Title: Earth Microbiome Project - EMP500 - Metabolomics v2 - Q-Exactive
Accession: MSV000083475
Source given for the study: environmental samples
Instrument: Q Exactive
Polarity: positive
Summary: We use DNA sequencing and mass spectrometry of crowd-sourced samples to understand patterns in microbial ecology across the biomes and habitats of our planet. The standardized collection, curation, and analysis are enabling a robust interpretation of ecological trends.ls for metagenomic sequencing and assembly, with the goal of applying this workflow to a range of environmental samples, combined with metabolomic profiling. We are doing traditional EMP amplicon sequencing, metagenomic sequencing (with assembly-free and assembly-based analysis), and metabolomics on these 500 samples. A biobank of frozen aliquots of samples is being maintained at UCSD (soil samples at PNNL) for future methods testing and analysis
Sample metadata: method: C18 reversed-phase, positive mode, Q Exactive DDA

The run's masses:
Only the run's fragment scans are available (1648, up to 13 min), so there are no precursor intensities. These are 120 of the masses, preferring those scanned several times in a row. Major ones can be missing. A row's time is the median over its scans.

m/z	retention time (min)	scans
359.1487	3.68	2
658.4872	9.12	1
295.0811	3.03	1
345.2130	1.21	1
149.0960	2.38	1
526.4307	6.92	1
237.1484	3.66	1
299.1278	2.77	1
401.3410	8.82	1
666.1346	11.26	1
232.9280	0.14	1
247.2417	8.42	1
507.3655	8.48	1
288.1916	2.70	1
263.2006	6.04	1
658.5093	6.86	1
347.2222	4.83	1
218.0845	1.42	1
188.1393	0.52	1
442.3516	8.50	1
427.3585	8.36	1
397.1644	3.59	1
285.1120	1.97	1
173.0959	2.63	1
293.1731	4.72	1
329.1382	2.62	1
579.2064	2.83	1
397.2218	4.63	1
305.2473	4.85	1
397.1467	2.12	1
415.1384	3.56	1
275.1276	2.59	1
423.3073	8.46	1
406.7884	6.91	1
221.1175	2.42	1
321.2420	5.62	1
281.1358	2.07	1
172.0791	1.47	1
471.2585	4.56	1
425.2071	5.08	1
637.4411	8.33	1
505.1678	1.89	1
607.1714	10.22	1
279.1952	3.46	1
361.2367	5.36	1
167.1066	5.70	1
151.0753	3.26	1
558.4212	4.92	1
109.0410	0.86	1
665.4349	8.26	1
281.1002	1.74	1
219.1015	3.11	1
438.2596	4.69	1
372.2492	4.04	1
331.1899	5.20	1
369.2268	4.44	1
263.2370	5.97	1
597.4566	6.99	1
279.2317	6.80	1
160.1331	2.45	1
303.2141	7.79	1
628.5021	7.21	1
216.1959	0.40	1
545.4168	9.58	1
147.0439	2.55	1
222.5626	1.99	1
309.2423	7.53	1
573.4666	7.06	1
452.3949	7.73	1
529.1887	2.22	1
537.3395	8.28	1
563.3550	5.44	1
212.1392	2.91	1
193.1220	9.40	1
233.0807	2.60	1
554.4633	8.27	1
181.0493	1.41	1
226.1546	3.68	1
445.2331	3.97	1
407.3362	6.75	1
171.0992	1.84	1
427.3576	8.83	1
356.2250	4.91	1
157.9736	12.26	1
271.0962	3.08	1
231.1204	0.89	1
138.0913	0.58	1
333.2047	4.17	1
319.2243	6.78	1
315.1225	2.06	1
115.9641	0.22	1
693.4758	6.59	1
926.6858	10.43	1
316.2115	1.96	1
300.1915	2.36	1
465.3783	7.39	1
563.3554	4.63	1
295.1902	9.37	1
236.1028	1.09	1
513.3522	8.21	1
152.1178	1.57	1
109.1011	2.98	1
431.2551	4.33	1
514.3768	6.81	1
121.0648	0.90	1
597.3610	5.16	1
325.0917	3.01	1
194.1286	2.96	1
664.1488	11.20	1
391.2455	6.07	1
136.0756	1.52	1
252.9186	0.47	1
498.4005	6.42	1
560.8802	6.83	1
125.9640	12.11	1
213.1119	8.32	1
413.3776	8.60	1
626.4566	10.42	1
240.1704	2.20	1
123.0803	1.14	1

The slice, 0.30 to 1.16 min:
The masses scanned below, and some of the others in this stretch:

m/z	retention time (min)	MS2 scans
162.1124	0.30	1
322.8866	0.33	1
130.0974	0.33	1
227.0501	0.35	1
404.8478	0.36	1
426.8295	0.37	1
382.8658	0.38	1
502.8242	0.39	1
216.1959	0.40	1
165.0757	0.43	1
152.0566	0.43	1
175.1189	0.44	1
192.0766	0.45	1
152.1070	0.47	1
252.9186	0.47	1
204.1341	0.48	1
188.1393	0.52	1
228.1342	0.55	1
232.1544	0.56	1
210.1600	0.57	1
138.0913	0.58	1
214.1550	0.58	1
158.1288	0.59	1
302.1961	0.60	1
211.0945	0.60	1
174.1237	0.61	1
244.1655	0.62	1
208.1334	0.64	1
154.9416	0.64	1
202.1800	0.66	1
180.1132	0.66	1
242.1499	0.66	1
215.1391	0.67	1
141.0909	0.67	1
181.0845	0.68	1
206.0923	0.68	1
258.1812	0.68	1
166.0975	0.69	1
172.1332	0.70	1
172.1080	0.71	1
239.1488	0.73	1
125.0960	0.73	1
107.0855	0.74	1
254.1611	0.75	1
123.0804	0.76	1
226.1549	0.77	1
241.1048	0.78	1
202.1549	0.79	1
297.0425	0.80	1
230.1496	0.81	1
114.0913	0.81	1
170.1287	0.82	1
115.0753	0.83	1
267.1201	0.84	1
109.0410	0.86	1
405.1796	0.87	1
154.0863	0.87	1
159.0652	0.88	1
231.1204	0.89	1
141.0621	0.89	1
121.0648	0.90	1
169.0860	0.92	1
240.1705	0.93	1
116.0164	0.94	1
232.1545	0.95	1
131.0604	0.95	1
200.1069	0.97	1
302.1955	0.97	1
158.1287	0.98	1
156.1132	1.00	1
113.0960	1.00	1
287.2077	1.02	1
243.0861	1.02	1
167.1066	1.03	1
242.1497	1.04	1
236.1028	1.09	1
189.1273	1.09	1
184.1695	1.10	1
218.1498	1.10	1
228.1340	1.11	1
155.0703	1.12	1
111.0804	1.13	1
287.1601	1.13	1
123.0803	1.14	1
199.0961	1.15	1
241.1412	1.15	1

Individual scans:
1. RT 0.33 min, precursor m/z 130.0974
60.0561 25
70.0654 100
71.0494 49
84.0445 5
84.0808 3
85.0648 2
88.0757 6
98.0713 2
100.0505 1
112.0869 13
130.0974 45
Likely formula C5H11N3O ([M+H]+, ion C5H12N3O+). (p = 0.87).
Assigned peaks: 130.0974 = precursor; 112.0869 = C5H10N3+ (loss of H2O); 88.0757 = C4H10NO+ (loss of CH2N2); 84.0445 = C4H6NO+ (loss of CH6N2); 71.0494 = C4H7O+ (loss of CH5N3); 70.0654 = C4H8N+ (loss of CH4N2O)
Possible structures for C5H11N3O [M+H]+ (probability): 15% 4-guanidinobutanal, N=C(N)NCCCC=O; 15% 2-hydroxypyrrolidine-1-carboximidamide, N=C(N)N1CCCC1O; 70% something else

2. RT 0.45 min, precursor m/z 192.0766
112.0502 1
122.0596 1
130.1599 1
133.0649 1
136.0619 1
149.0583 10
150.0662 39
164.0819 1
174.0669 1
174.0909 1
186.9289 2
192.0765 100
Ion formula C9H10N3O2+; adduct and structure open. (p = 0.99).
Assigned peaks: 192.0765 = precursor; 150.0662 = C7H8N3O+ (loss of C2H2O); 149.0583 = C7H7N3O+•

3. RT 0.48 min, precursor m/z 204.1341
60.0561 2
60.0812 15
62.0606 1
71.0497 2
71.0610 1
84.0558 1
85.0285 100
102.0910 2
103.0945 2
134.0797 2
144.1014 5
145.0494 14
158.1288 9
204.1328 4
Ion formula probably C8H18N3O3+. (p = 0.58).
Assigned peaks: 204.1328 = precursor; 158.1288 = C7H16N3O+ (loss of CH2O2); 144.1014 = C7H14NO2+ (loss of CH4N2O); 85.0285 = C4H5O2+; 60.0812 = C3H10N+

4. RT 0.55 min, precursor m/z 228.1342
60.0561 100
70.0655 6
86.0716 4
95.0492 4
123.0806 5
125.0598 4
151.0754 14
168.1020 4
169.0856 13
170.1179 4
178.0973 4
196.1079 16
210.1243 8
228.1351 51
Ion formula probably C10H18N3O3+. (p = 0.83).
Assigned peaks: 228.1351 = precursor; 210.1243 = C10H16N3O2+ (loss of H2O); 196.1079 = C9H14N3O2+ (loss of CH4O); 169.0856 = C9H13O3+ (loss of CH5N3); 168.1020 = C9H14NO2+ (loss of CH4N2O); 151.0754 = C9H11O2+ (loss of CH7N3O); 125.0598 = C7H9O2+; 123.0806 = C8H11O+; 86.0716 = C3H8N3+; 70.0655 = C4H8N+

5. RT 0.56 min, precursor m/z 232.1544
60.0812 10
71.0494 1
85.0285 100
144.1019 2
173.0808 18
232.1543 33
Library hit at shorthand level: CAR 4:0 | C11H22NO4 | [M]+.
Assigned peaks: 232.1543 = precursor; 173.0808 = C8H13O4+ (loss of C3H9N); 144.1019 = C7H14NO2+ (loss of C4H8O2); 85.0285 = C4H5O2+; 71.0494 = C4H7O+; 60.0812 = C3H10N+

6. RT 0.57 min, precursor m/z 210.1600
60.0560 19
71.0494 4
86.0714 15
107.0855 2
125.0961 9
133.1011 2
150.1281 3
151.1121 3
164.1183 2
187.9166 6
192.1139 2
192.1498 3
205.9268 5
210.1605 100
Ion formula probably C11H20N3O+. (p = 0.66).
Assigned peaks: 210.1605 = precursor; 192.1498 = C11H18N3+ (loss of H2O); 164.1183 = C9H14N3+ (loss of C2H6O); 151.1121 = C10H15O+ (loss of CH5N3); 150.1281 = C10H16N+ (loss of CH4N2O); 133.1011 = C10H13+ (loss of CH7N3O); 125.0961 = C8H13O+ (loss of C3H7N3); 107.0855 = C8H11+; 86.0714 = C3H8N3+; 71.0494 = C4H7O+

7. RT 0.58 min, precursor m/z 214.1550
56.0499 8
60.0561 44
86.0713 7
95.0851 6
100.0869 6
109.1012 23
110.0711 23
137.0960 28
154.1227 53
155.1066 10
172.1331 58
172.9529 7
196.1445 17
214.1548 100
Ion formula C10H20N3O2+; adduct and structure open. (p = 1.00).
Assigned peaks: 214.1548 = precursor; 196.1445 = C10H18N3O+ (loss of H2O); 172.1331 = C9H18NO2+ (loss of CH2N2); 155.1066 = C9H15O2+ (loss of CH5N3); 154.1227 = C9H16NO+ (loss of CH4N2O); 137.0960 = C9H13O+ (loss of CH7N3O); 110.0711 = C5H8N3+; 109.1012 = C8H13+; 100.0869 = C4H10N3+; 95.0851 = C7H11+; 86.0713 = C3H8N3+; 56.0499 = C3H6N+

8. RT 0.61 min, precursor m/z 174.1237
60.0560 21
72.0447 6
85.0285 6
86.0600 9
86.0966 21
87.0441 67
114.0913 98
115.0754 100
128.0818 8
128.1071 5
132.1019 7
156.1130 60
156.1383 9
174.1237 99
Likely formula C7H15N3O2 ([M+H]+, ion C7H16N3O2+). (p = 0.89).
Assigned peaks: 174.1237 = precursor; 156.1130 = C7H14N3O+ (loss of H2O); 132.1019 = C6H14NO2+ (loss of CH2N2); 128.0818 = C5H10N3O+ (loss of C2H6O); 115.0754 = C6H11O2+ (loss of CH5N3); 114.0913 = C6H12NO+ (loss of CH4N2O); 87.0441 = C4H7O2+ (loss of C3H9N3); 86.0966 = C5H12N+ (loss of C2H4N2O2); 86.0600 = C4H8NO+ (loss of C3H8N2O); 85.0285 = C4H5O2+ (loss of C3H11N3); 72.0447 = C3H6NO+

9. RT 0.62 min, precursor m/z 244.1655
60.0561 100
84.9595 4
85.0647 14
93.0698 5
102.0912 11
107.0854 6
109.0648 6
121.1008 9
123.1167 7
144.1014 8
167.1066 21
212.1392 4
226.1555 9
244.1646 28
Ion formula probably C11H22N3O3+. (p = 0.66).
Assigned peaks: 244.1646 = precursor; 226.1555 = C11H20N3O2+ (loss of H2O); 212.1392 = C10H18N3O2+ (loss of CH4O); 167.1066 = C10H15O2+ (loss of CH7N3O); 144.1014 = C7H14NO2+; 123.1167 = C9H15+; 121.1008 = C9H13+; 109.0648 = C7H9O+; 107.0854 = C8H11+; 102.0912 = C5H12NO+; 93.0698 = C7H9+; 85.0647 = C5H9O+

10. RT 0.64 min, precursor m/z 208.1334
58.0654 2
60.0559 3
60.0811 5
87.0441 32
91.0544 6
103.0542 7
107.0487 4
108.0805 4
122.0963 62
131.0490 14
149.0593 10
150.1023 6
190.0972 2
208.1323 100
Ion formula C12H18NO2+; adduct and structure open. (p = 0.99).
Assigned peaks: 208.1323 = precursor; 149.0593 = C9H9O2+ (loss of C3H9N); 131.0490 = C9H7O+; 122.0963 = C8H12N+ (loss of C4H6O2); 108.0805 = C7H10N+; 107.0487 = C7H7O+; 103.0542 = C8H7+; 91.0544 = C7H7+; 87.0441 = C4H7O2+; 60.0811 = C3H10N+

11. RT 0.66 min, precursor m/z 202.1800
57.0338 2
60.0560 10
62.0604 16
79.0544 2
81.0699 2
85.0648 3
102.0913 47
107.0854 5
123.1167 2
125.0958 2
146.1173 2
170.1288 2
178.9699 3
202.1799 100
Tentative: 4-Hydroxy-1-(2-hydroxyethyl)-2,2,6,6-tetramethylpiperidine (C11H23NO2, [M+H]+), CC1(C)CC(O)CC(C)(C)N1CCO, or a close isomer.
Assigned peaks: 202.1799 = precursor; 146.1173 = C7H16NO2+ (loss of C4H8); 123.1167 = C9H15+; 102.0913 = C5H12NO+; 85.0648 = C5H9O+; 81.0699 = C6H9+; 62.0604 = C2H8NO+

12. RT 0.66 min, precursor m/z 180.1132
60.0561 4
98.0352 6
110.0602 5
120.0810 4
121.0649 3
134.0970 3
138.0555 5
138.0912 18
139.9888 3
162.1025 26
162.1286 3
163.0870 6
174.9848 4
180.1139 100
Likely formula C9H13N3O ([M+H]+, ion C9H14N3O+). (p = 0.89).
Assigned peaks: 180.1139 = precursor; 163.0870 = C9H11N2O+ (loss of NH3); 162.1025 = C9H12N3+ (loss of H2O); 138.0912 = C8H12NO+ (loss of CH2N2); 121.0649 = C8H9O+ (loss of CH5N3); 120.0810 = C8H10N+ (loss of CH4N2O); 110.0602 = C6H8NO+ (loss of C3H6N2); 98.0352 = C3H4N3O+ (loss of C6H10)

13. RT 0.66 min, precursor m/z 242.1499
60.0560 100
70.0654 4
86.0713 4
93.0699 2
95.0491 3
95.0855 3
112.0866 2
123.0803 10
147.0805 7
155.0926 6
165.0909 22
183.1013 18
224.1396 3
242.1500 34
Likely formula C11H19N3O3 ([M+H]+, ion C11H20N3O3+). (p = 0.74).
Assigned peaks: 242.1500 = precursor; 183.1013 = C10H15O3+ (loss of CH5N3); 165.0909 = C10H13O2+ (loss of CH7N3O); 147.0805 = C10H11O+; 123.0803 = C8H11O+; 70.0654 = C4H8N+

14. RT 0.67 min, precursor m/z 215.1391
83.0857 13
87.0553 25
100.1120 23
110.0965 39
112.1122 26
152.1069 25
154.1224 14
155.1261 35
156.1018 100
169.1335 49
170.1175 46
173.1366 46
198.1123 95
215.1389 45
Likely formula C10H18N2O3 ([M+H]+, ion C10H19N2O3+). (p = 0.93). Likely class: Carboxylic acids and derivatives.
Assigned peaks: 215.1389 = precursor; 198.1123 = C10H16NO3+ (loss of NH3); 170.1175 = C9H16NO2+ (loss of CH3NO); 169.1335 = C9H17N2O+ (loss of CH2O2); 156.1018 = C8H14NO2+ (loss of C2H5NO); 154.1224 = C9H16NO+ (loss of CH3NO2); 152.1069 = C9H14NO+ (loss of CH5NO2); 112.1122 = C7H14N+; 110.0965 = C7H12N+; 100.1120 = C6H14N+; 87.0553 = C3H7N2O+; 83.0857 = C6H11+

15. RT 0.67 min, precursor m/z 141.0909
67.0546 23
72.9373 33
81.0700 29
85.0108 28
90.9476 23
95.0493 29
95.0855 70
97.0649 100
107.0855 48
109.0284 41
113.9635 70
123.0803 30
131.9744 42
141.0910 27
Ion formula C8H13O2+; adduct and structure open. (p = 0.99).
Assigned peaks: 141.0910 = precursor; 123.0803 = C8H11O+ (loss of H2O); 97.0649 = C6H9O+ (loss of C2H4O); 95.0855 = C7H11+ (loss of CH2O2); 95.0493 = C6H7O+ (loss of C2H6O); 81.0700 = C6H9+ (loss of C2H4O2); 67.0546 = C5H7+ (loss of C3H6O2)

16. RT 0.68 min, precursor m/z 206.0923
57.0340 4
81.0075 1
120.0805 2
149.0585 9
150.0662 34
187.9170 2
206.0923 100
Likely formula C10H11N3O2 ([M+H]+, ion C10H12N3O2+). (p = 0.97).
Assigned peaks: 206.0923 = precursor; 150.0662 = C7H8N3O+ (loss of C3H4O); 149.0585 = C7H7N3O+•; 120.0805 = C8H10N+ (loss of C2H2N2O2); 57.0340 = C3H5O+

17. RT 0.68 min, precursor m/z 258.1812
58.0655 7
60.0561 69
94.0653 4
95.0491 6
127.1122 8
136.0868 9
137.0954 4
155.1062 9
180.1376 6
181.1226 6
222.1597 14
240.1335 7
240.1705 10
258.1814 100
Ion formula probably C12H24N3O3+. (p = 0.64).
Assigned peaks: 258.1814 = precursor; 240.1705 = C12H22N3O2+ (loss of H2O); 222.1597 = C12H20N3O+ (loss of 2 H2O); 181.1226 = C11H17O2+ (loss of CH7N3O); 180.1376 = C11H18NO+ (loss of CH6N2O2); 155.1062 = C9H15O2+; 137.0954 = C9H13O+; 136.0868 = C7H10N3+; 127.1122 = C8H15O+; 95.0491 = C6H7O+; 94.0653 = C6H8N+; 58.0655 = C3H8N+

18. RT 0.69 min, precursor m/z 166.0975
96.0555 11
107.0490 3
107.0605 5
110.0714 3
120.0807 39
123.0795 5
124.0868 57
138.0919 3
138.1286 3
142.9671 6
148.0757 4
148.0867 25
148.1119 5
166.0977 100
Likely formula C8H11N3O ([M+H]+, ion C8H12N3O+). (p = 0.94).
Assigned peaks: 166.0977 = precursor; 148.0867 = C8H10N3+ (loss of H2O); 124.0868 = C6H10N3+ (loss of C2H2O); 110.0714 = C5H8N3+ (loss of C3H4O); 107.0605 = C6H7N2+ (loss of C2H5NO); 107.0490 = C7H7O+ (loss of CH5N3); 96.0555 = C4H6N3+ (loss of C4H6O)
Possible structures for C8H11N3O [M+H]+ (probability): 14% N-(4,6-dimethylpyrimidin-2-yl)acetamide, CC(=O)Nc1nc(C)cc(C)n1; 3% N-(2,4-diaminophenyl)acetamide, CC(=O)Nc1ccc(N)cc1N; 83% something else

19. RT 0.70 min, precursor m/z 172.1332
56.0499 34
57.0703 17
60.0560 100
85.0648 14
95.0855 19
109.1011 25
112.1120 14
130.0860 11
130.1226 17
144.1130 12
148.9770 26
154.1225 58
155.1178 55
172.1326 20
Ion formula C9H18NO2+; adduct and structure open. (p = 0.94).
Assigned peaks: 172.1326 = precursor; 154.1225 = C9H16NO+ (loss of H2O); 130.1226 = C7H16NO+ (loss of C2H2O); 130.0860 = C6H12NO2+ (loss of C3H6); 112.1120 = C7H14N+ (loss of C2H4O2); 109.1011 = C8H13+ (loss of CH5NO2); 95.0855 = C7H11+ (loss of C2H7NO2); 85.0648 = C5H9O+ (loss of C4H9NO); 57.0703 = C4H9+; 56.0499 = C3H6N+

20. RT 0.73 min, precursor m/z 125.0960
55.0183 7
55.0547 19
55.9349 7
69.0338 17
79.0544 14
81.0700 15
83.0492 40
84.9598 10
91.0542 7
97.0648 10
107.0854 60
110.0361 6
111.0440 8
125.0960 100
Ion formula C8H13O+; adduct and structure open. (p = 1.00).
Assigned peaks: 125.0960 = precursor; 107.0854 = C8H11+ (loss of H2O); 97.0648 = C6H9O+ (loss of C2H4); 91.0542 = C7H7+; 83.0492 = C5H7O+ (loss of C3H6); 81.0700 = C6H9+ (loss of C2H4O); 79.0544 = C6H7+ (loss of C2H6O); 69.0338 = C4H5O+ (loss of C4H8); 55.0547 = C4H7+ (loss of C4H6O); 55.0183 = C3H3O+ (loss of C5H10)

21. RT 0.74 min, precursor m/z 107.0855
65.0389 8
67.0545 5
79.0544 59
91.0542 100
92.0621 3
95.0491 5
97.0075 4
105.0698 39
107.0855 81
Ion formula C8H11+; adduct and structure open. (p = 1.00).
Assigned peaks: 107.0855 = precursor; 91.0542 = C7H7+ (loss of CH4); 79.0544 = C6H7+ (loss of C2H4); 67.0545 = C5H7+ (loss of C3H4); 65.0389 = C5H5+ (loss of C3H6)

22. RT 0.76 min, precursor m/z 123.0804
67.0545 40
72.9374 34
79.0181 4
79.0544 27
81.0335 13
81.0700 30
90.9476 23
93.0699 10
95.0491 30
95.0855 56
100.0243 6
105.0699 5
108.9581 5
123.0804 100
Ion formula C8H11O+; adduct and structure open. (p = 1.00).
Assigned peaks: 123.0804 = precursor; 105.0699 = C8H9+ (loss of H2O); 95.0855 = C7H11+ (loss of CO); 95.0491 = C6H7O+ (loss of C2H4); 93.0699 = C7H9+ (loss of CH2O); 81.0700 = C6H9+ (loss of C2H2O); 81.0335 = C5H5O+ (loss of C3H6); 79.0544 = C6H7+ (loss of C2H4O); 79.0181 = C5H3O+ (loss of C3H8); 67.0545 = C5H7+ (loss of C3H4O)

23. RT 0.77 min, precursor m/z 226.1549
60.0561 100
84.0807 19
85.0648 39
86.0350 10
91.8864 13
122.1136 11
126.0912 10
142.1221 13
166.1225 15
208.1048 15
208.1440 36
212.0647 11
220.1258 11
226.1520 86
Likely formula C11H19N3O2 ([M+H]+, ion C11H20N3O2+). (p = 0.84).
Assigned peaks: 208.1440 = C11H18N3O+ (loss of H2O); 166.1225 = C10H16NO+ (loss of CH4N2O); 142.1221 = C8H16NO+ (loss of C3H4N2O); 126.0912 = C7H12NO+; 85.0648 = C5H9O+; 84.0807 = C5H10N+
Possible structures for C11H19N3O2 [M+H]+ (probability): 49% C=CCCC(=O)NC(=N)NC(=O)CC(C)C; 51% something else

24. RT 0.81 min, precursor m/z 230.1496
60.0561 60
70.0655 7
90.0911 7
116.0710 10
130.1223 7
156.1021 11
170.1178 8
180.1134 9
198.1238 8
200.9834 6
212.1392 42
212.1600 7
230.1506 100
Likely formula C10H19N3O3 ([M+H]+, ion C10H20N3O3+). (p = 0.81).
Assigned peaks: 230.1506 = precursor; 212.1392 = C10H18N3O2+ (loss of H2O); 198.1238 = C9H16N3O2+ (loss of CH4O); 180.1134 = C9H14N3O+; 170.1178 = C9H16NO2+ (loss of CH4N2O); 156.1021 = C8H14NO2+ (loss of C2H6N2O); 130.1223 = C7H16NO+; 116.0710 = C5H10NO2+; 90.0911 = C4H12NO+; 70.0655 = C4H8N+

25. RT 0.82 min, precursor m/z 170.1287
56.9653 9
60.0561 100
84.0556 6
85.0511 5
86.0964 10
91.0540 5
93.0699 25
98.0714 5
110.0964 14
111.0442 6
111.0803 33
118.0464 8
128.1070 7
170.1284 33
Ion formula C8H16N3O+; adduct and structure open. (p = 0.99).
Assigned peaks: 170.1284 = precursor; 128.1070 = C7H14NO+ (loss of CH2N2); 111.0803 = C7H11O+ (loss of CH5N3); 110.0964 = C7H12N+ (loss of CH4N2O); 98.0714 = C4H8N3+ (loss of C4H8O); 93.0699 = C7H9+ (loss of CH7N3O); 91.0540 = C7H7+; 86.0964 = C5H12N+ (loss of C3H4N2O); 84.0556 = C3H6N3+ (loss of C5H10O)

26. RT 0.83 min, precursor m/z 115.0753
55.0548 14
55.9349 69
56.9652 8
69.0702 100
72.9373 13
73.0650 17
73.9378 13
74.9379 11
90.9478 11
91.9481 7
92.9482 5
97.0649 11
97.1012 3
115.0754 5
Likely formula C6H10O2 ([M+H]+, ion C6H11O2+). (p = 0.96). Likely class: Lactones.
Assigned peaks: 115.0754 = precursor; 97.0649 = C6H9O+ (loss of H2O); 73.0650 = C4H9O+ (loss of C2H2O); 69.0702 = C5H9+ (loss of CH2O2); 55.0548 = C4H7+ (loss of C2H4O2)
Possible structures for C6H10O2 [M+H]+ (probability): 34% Caprolactone, O=C1CCCCCO1; 66% something else

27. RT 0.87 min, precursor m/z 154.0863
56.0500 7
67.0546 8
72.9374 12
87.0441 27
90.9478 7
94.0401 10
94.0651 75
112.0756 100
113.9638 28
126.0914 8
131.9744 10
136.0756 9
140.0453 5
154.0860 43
Ion formula C8H12NO2+; adduct and structure open. (p = 1.00).
Assigned peaks: 154.0860 = precursor; 136.0756 = C8H10NO+ (loss of H2O); 126.0914 = C7H12NO+ (loss of CO); 112.0756 = C6H10NO+ (loss of C2H2O); 94.0651 = C6H8N+ (loss of C2H4O2); 87.0441 = C4H7O2+ (loss of C4H5N); 67.0546 = C5H7+ (loss of C3H5NO2); 56.0500 = C3H6N+ (loss of C5H6O2)

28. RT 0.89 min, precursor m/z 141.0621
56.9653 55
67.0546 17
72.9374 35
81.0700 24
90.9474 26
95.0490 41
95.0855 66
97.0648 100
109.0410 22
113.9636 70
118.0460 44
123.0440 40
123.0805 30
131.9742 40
Small ions: 95.0855 C7H11+, 81.0700 C6H9+, 67.0546 C5H7+. No formula scored well. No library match.

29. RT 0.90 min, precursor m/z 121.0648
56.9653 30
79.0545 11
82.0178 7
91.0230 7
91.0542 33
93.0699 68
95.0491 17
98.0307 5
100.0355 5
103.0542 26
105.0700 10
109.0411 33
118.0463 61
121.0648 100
Ion formula C8H9O+; adduct and structure open. (p = 0.93).
Assigned peaks: 121.0648 = precursor; 103.0542 = C8H7+ (loss of H2O); 95.0491 = C6H7O+ (loss of C2H2); 93.0699 = C7H9+ (loss of CO); 91.0542 = C7H7+ (loss of CH2O); 79.0545 = C6H7+ (loss of C2H2O)

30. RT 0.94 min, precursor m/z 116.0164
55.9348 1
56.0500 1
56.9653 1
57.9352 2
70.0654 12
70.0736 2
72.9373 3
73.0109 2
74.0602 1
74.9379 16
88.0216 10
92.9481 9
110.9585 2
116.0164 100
Likely inorganic or metal-containing ion. (p = 0.80)

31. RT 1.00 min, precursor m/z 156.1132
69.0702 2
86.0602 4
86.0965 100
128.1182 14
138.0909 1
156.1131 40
Likely formula C7H13N3O ([M+H]+, ion C7H14N3O+). (p = 0.98).
Assigned peaks: 156.1131 = precursor; 128.1182 = C6H14N3+ (loss of CO); 86.0965 = C5H12N+ (loss of C2H2N2O); 86.0602 = C4H8NO+ (loss of C3H6N2)
Possible structures for C7H13N3O [M+H]+ (probability): 15% 2-amino-4-butyl-1,4-dihydroimidazol-5-one, CCCCC1N=C(N)NC1=O; 10% 2-amino-4,4-diethyl-1H-imidazol-5-one, CCC1(CC)N=C(N)NC1=O; 5% 2-amino-4-(2-methylpropyl)-1,4-dihydroimidazol-5-one, CC(C)CC1N=C(N)NC1=O; 70% something else

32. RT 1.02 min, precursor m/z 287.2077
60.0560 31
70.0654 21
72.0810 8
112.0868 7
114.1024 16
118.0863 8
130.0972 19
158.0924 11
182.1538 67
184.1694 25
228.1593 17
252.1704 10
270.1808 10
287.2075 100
Likely formula C13H26N4O3 ([M+H]+, ion C13H27N4O3+). (p = 0.97).
Assigned peaks: 287.2075 = precursor; 270.1808 = C13H24N3O3+ (loss of NH3); 252.1704 = C13H22N3O2+ (loss of H2O + NH3); 228.1593 = C12H22NO3+ (loss of CH5N3); 184.1694 = C11H22NO+; 182.1538 = C11H20NO+; 158.0924 = C6H12N3O2+; 130.0972 = C5H12N3O+; 118.0863 = C5H12NO2+; 114.1024 = C5H12N3+; 112.0868 = C5H10N3+; 72.0810 = C4H10N+; 70.0654 = C4H8N+

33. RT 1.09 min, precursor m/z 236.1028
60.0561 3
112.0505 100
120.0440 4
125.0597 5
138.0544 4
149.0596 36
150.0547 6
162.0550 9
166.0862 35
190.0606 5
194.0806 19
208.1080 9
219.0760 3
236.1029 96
Likely formula C11H13N3O3 ([M+H]+, ion C11H14N3O3+). (p = 0.97).
Assigned peaks: 236.1029 = precursor; 208.1080 = C10H14N3O2+ (loss of CO); 194.0806 = C10H12NO3+ (loss of CH2N2); 190.0606 = C9H8N3O2+ (loss of C2H6O); 166.0862 = C9H12NO2+ (loss of C2H2N2O); 162.0550 = C9H8NO2+ (loss of C2H6N2O); 150.0547 = C8H8NO2+ (loss of C3H6N2O); 149.0596 = C9H9O2+ (loss of C2H5N3O); 125.0597 = C7H9O2+; 120.0440 = C7H6NO+; 112.0505 = C4H6N3O+

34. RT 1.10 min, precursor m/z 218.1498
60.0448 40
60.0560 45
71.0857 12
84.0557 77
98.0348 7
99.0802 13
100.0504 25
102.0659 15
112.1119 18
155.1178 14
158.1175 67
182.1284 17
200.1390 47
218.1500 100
Ion formula C9H20N3O3+; adduct and structure open. (p = 1.00). Likely class: Carboxylic acids and derivatives.
Assigned peaks: 218.1500 = precursor; 200.1390 = C9H18N3O2+ (loss of H2O); 182.1284 = C9H16N3O+ (loss of 2 H2O); 158.1175 = C8H16NO2+ (loss of CH4N2O); 155.1178 = C8H15N2O+ (loss of CH5NO2); 112.1119 = C7H14N+; 102.0659 = C3H8N3O+; 100.0504 = C3H6N3O+; 99.0802 = C6H11O+; 98.0348 = C3H4N3O+; 84.0557 = C3H6N3+; 71.0857 = C5H11+; 60.0448 = C2H6NO+

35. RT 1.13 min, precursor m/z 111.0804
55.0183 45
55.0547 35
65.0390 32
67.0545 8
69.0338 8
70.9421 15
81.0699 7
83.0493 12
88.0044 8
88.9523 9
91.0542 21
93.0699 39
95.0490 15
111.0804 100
Ion formula C7H11O+; adduct and structure open. (p = 1.00).
Assigned peaks: 111.0804 = precursor; 95.0490 = C6H7O+ (loss of CH4); 93.0699 = C7H9+ (loss of H2O); 83.0493 = C5H7O+ (loss of C2H4); 81.0699 = C6H9+ (loss of CH2O); 69.0338 = C4H5O+ (loss of C3H6); 67.0545 = C5H7+ (loss of C2H4O); 65.0390 = C5H5+ (loss of C2H6O); 55.0547 = C4H7+ (loss of C3H4O); 55.0183 = C3H3O+ (loss of C4H8)

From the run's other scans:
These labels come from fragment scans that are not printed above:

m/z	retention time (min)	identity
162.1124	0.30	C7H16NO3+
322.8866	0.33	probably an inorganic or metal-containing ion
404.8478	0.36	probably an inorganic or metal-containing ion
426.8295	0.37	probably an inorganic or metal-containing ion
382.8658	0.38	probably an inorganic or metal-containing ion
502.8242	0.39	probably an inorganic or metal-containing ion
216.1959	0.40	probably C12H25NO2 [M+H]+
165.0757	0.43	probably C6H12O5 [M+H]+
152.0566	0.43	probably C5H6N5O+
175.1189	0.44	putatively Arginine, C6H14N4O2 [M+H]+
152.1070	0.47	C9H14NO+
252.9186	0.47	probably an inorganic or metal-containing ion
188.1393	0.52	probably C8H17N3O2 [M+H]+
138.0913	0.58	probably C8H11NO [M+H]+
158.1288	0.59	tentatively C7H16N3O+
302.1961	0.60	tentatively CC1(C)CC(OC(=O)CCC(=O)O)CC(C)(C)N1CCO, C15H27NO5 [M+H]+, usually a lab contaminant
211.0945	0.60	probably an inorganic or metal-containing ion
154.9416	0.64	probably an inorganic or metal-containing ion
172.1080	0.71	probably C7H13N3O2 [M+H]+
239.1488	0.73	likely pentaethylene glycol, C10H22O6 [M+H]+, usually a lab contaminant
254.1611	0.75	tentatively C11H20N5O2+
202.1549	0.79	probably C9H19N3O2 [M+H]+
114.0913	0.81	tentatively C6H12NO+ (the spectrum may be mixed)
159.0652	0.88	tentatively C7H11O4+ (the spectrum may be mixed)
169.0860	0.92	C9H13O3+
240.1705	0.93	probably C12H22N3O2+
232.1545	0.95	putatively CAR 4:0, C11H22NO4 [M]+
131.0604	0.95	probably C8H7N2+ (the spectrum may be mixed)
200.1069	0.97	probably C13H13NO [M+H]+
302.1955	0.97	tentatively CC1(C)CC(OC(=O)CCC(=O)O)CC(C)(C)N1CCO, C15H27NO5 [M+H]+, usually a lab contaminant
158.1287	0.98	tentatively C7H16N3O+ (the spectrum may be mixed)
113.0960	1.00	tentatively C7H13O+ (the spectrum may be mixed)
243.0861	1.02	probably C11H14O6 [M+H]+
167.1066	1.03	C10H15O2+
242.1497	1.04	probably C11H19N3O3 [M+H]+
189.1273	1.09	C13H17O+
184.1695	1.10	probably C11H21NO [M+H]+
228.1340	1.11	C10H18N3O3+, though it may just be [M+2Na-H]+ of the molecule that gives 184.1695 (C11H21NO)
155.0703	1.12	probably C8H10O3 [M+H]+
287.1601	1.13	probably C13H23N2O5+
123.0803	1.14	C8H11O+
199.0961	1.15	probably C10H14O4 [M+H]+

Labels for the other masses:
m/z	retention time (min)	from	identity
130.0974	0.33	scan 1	probably C5H11N3O [M+H]+
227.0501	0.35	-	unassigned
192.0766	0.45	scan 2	C9H10N3O2+
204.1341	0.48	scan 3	tentatively C8H18N3O3+
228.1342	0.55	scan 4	tentatively C10H18N3O3+
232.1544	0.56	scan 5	putatively CAR 4:0, C11H22NO4 [M]+
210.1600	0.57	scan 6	tentatively C11H20N3O+
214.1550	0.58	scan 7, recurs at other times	C10H20N3O2+ (perhaps background, or a peak's tail)
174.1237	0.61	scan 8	probably C7H15N3O2 [M+H]+
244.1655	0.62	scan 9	tentatively C11H22N3O3+
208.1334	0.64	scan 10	C12H18NO2+
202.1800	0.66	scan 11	tentatively 4-Hydroxy-1-(2-hydroxyethyl)-2,2,6,6-tetramethylpiperidine or an isomer, C11H23NO2 [M+H]+, usually a lab contaminant
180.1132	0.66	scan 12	probably C9H13N3O [M+H]+
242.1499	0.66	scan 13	probably C11H19N3O3 [M+H]+
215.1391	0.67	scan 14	probably C10H18N2O3 [M+H]+
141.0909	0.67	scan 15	C8H13O2+
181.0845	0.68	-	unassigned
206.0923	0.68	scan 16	probably C10H11N3O2 [M+H]+
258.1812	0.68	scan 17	tentatively C12H24N3O3+
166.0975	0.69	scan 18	probably C8H11N3O [M+H]+
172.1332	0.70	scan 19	C9H18NO2+
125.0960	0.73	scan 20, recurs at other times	C8H13O+ (perhaps background, or a peak's tail)
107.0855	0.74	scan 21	C8H11+
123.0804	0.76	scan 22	C8H11O+
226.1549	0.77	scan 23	probably C11H19N3O2 [M+H]+
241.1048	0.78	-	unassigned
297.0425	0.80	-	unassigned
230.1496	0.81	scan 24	probably C10H19N3O3 [M+H]+
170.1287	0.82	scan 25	C8H16N3O+
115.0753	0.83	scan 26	probably C6H10O2 [M+H]+
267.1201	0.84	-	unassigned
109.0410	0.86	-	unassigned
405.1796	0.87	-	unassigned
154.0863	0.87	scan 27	C8H12NO2+
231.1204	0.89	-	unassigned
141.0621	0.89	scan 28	unassigned
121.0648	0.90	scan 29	C8H9O+
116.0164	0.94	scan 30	probably an inorganic or metal-containing ion
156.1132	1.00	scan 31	probably C7H13N3O [M+H]+
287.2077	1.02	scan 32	probably C13H26N4O3 [M+H]+
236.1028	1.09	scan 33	probably C11H13N3O3 [M+H]+
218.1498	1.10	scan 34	C9H20N3O3+
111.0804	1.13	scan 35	C7H11O+
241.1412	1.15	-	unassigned